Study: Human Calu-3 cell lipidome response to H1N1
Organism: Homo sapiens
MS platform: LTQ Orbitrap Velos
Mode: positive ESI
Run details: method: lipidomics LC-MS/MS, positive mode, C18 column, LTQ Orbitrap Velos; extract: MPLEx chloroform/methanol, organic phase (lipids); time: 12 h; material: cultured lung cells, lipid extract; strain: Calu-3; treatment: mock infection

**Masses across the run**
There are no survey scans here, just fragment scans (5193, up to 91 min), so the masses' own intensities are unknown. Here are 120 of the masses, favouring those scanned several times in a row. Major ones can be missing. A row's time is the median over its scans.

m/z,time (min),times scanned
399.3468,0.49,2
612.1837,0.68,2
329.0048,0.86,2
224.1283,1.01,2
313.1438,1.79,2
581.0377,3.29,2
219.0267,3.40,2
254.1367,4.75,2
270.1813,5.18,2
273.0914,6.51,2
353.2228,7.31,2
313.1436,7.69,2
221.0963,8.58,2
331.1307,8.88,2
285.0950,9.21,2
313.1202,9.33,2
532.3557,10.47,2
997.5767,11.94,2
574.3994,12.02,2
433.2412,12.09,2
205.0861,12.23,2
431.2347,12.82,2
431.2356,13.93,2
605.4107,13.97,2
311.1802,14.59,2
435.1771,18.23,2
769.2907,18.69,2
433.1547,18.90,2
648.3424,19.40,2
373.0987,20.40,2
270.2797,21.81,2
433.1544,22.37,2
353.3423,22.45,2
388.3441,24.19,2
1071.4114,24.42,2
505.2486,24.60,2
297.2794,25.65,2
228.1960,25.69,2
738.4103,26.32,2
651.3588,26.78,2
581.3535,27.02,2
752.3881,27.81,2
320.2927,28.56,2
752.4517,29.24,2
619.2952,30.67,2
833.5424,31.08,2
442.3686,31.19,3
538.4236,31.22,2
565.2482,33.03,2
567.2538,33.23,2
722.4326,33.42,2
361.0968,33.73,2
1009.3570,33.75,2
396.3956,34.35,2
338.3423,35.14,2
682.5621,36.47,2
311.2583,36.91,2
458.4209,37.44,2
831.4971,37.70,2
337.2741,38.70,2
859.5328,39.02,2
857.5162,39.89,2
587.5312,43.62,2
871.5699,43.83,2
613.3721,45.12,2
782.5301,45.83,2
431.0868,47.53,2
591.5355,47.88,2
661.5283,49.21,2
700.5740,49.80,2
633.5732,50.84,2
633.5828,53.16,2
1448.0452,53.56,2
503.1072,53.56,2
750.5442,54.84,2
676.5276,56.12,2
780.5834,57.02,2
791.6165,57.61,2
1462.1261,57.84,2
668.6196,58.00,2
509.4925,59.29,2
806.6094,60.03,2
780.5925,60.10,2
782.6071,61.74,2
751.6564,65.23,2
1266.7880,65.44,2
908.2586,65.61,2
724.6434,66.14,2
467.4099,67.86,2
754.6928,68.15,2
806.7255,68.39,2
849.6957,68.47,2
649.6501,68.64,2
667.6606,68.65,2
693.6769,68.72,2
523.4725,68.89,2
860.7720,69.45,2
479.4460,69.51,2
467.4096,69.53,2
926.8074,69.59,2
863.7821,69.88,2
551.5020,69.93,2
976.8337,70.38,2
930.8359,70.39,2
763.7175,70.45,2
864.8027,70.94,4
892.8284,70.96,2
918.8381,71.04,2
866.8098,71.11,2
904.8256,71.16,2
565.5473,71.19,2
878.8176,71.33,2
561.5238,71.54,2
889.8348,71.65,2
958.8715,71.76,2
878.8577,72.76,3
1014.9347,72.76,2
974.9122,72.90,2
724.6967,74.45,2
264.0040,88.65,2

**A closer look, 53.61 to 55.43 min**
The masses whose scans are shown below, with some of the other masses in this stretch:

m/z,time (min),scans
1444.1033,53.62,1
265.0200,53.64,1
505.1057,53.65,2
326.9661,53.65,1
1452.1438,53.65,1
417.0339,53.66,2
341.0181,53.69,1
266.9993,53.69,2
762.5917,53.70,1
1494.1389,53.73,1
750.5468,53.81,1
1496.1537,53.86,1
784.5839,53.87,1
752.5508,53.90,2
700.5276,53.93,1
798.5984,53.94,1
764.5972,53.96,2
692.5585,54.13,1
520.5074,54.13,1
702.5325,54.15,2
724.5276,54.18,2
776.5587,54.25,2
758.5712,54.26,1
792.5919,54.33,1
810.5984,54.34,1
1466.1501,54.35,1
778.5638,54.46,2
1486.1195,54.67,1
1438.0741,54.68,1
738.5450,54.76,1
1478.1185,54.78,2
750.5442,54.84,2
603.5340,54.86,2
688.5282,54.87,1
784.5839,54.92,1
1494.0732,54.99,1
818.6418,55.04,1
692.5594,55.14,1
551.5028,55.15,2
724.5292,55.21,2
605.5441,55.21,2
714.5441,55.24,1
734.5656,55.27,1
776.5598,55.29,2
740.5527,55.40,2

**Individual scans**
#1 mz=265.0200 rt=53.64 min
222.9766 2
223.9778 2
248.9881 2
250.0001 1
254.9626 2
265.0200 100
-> Reads as inorganic or metal-containing ion.

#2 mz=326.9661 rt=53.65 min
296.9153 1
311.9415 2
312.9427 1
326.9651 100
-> Reads as inorganic or metal-containing ion. This scan alone may not settle the call.

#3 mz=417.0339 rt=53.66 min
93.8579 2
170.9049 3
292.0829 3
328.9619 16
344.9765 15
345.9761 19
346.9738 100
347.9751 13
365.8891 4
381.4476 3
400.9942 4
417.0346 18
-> Reads as inorganic or metal-containing ion.

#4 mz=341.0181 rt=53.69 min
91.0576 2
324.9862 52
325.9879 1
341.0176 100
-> Reads as inorganic or metal-containing ion.

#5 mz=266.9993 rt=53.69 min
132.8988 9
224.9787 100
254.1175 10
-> Reads as inorganic or metal-containing ion. This scan alone may not settle the call.

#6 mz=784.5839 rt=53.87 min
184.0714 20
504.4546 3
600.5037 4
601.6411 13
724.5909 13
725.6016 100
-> Ion formula probably C44H83NO8P+. Some main peaks are unassigned, so the spectrum may be mixed.

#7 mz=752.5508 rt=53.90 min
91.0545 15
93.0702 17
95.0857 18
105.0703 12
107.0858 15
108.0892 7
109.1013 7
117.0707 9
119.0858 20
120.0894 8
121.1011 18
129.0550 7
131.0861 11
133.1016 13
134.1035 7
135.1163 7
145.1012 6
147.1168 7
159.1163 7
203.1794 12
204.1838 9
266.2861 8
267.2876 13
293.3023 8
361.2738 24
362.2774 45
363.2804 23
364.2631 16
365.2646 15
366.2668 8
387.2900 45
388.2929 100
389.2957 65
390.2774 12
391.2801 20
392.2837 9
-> Ion formula probably C43H77NO7P+. What was isolated is the M+2 isotope of that ion.

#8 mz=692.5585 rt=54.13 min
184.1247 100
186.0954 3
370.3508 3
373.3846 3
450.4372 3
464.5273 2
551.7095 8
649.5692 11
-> Tentatively the lipid LPC 30:0 (C38H78NO7P, [M+H]+). This scan alone may not settle the call.

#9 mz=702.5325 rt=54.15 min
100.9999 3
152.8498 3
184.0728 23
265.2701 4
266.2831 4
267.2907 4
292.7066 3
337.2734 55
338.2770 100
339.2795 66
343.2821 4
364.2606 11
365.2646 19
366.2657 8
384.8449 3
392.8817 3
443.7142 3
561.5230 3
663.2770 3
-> Ion formula probably C39H75NO7P+. What was isolated is the M+2 isotope of that ion.

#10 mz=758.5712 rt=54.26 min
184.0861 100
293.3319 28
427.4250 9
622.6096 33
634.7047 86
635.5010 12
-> Ion formula probably C42H81NO8P+.

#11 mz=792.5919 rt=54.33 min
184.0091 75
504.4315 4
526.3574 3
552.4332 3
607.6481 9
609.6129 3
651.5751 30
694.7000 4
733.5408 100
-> Ion formula probably C46H83NO7P+. This scan alone may not settle the call.

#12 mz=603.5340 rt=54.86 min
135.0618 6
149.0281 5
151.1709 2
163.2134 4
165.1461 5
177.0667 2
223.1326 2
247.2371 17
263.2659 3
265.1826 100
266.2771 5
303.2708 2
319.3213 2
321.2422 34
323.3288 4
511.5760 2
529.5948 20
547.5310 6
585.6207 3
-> Composition C39H71O4+; not identified further. This scan alone may not settle the call.

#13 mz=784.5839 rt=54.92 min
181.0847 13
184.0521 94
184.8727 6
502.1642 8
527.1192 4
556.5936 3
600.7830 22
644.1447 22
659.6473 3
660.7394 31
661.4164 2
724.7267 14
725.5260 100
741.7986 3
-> Ion formula probably C44H83NO8P+. This scan alone may not settle the call. Some main peaks are unassigned, so the spectrum may be mixed.

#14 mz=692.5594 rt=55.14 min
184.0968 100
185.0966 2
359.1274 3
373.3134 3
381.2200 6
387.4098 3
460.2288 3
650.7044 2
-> Ion formula probably C38H79NO7P+.
Peak formulas, by exact mass:
  184.0968 C9H14NO3+

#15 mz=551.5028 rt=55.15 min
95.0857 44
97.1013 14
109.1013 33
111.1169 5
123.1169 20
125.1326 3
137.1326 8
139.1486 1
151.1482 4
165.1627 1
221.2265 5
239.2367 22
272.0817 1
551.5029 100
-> Composition C35H67O4+; not identified further. Likely class: Glycerolipids.
Peak formulas, by exact mass:
  551.5029 precursor
  239.2367 C16H31O+
  221.2265 C16H29+
  151.1482 C11H19+
  137.1326 C10H17+
  125.1326 C9H17+
  123.1169 C9H15+
  111.1169 C8H15+
  109.1013 C8H13+
  97.1013 C7H13+
  95.0857 C7H11+

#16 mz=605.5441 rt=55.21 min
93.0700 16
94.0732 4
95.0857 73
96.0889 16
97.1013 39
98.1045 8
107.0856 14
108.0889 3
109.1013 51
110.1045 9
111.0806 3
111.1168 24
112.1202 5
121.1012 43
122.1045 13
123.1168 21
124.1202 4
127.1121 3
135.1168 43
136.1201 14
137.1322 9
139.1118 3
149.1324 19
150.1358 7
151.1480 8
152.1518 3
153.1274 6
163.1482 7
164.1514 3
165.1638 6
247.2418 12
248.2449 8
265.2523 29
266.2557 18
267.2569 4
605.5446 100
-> Ranked ion formulas (unconfirmed): C38H73N2OS+ 0.80. If right, neutral C38H72N2OS, [M+H]+. Under C38H73N2OS+: assigned product ions: 265.2523 C18H33O+, 247.2418 C18H31+, 165.1638 C12H21+, 163.1482 C12H19+, 153.1274 C10H17O+, 151.1480 C11H19+, 149.1324 C11H17+, 139.1118 C9H15O+, 137.1322 C10H17+, 135.1168 C10H15+, 127.1121 C8H15O+, 123.1168 C9H15+, 121.1012 C9H13+, 111.1168 C8H15+, 111.0806 C7H11O+, 109.1013 C8H13+, 107.0856 C8H11+, 97.1013 C7H13+, 95.0857 C7H11+, 93.0700 C7H9+.

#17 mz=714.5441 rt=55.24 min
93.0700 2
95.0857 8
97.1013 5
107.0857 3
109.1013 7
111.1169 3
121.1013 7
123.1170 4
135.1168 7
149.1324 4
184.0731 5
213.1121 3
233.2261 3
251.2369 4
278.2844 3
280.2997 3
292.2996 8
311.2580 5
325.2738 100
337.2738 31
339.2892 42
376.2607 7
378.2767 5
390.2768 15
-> C40H77NO7P+; most likely C40H76NO7P as [M+H]+. No structure assigned.
Peak formulas, by exact mass:
  390.2768 C20H41NO4P+
  378.2767 C19H41NO4P+
  376.2607 C19H39NO4P+
  339.2892 C21H39O3+
  337.2738 C21H37O3+
  325.2738 C20H37O3+
  311.2580 C19H35O3+
  292.2996 C20H38N+
  184.0731 C5H15NO4P+
  135.1168 C10H15+
  121.1013 C9H13+
  109.1013 C8H13+
  97.1013 C7H13+
  95.0857 C7H11+

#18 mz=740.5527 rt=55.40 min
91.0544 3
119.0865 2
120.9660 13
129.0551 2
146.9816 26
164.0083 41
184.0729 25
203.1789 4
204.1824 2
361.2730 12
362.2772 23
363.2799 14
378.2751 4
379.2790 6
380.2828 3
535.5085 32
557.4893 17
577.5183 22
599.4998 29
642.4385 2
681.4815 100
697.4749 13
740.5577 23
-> Ion formula probably C38H78NO12+. The call may need more than this one scan.
Possible structures for C38H74O12 [M+NH4]+ (probability):
  CCCCCCCCC=CCCCCCCCCOCCOCCOCCOCCOCCOCCOCCOCCOCCOCC(=O)O: 0.24
  something else: 0.76
Peak formulas, by exact mass:
  740.5577 precursor
  681.4815 C35H69O12+
  577.5183 C37H69O4+
  535.5085 C35H67O3+
  361.2730 C23H37O3+
  203.1789 C15H23+

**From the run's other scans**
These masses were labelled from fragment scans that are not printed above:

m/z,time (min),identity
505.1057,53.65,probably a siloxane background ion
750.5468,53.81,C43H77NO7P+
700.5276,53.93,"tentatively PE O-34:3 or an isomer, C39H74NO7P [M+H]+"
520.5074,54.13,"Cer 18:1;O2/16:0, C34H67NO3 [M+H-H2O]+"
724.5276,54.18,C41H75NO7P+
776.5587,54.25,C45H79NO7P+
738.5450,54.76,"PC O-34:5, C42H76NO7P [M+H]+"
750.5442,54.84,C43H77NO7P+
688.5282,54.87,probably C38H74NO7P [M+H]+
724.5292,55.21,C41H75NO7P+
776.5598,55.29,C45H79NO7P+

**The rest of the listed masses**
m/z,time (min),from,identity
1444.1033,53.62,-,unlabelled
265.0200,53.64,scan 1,probably an inorganic or metal-containing ion
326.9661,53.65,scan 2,probably an inorganic or metal-containing ion
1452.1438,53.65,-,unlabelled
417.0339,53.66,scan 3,probably an inorganic or metal-containing ion
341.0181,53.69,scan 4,probably an inorganic or metal-containing ion
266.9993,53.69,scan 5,probably an inorganic or metal-containing ion
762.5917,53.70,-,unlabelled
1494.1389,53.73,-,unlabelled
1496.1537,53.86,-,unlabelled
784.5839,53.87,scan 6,tentatively C44H83NO8P+ (the spectrum may be mixed)
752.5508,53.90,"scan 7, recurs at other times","perhaps an isotope peak of C43H77NO7P+ (perhaps background, or a peak's tail)"
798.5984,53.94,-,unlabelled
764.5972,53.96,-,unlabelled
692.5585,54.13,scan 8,"tentatively LPC 30:0, C38H78NO7P [M+H]+"
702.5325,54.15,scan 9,perhaps an isotope peak of C39H75NO7P+
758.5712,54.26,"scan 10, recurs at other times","tentatively C42H81NO8P+ (perhaps background, or a peak's tail)"
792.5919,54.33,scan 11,tentatively C46H83NO7P+
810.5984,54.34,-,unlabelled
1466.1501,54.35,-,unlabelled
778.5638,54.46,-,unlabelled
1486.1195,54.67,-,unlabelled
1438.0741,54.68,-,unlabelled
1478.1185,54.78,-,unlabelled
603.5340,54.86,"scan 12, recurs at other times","probably C39H71O4+ (perhaps background, or a peak's tail)"
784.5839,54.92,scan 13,tentatively C44H83NO8P+ (the spectrum may be mixed)
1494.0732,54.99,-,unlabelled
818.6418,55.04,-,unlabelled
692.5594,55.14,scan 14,tentatively C38H79NO7P+
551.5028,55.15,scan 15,C35H67O4+
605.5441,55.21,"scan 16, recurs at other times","unlabelled (perhaps background, or a peak's tail)"
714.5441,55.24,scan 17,probably C40H76NO7P [M+H]+
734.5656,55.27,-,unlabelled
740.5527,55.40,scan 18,tentatively C38H78NO12+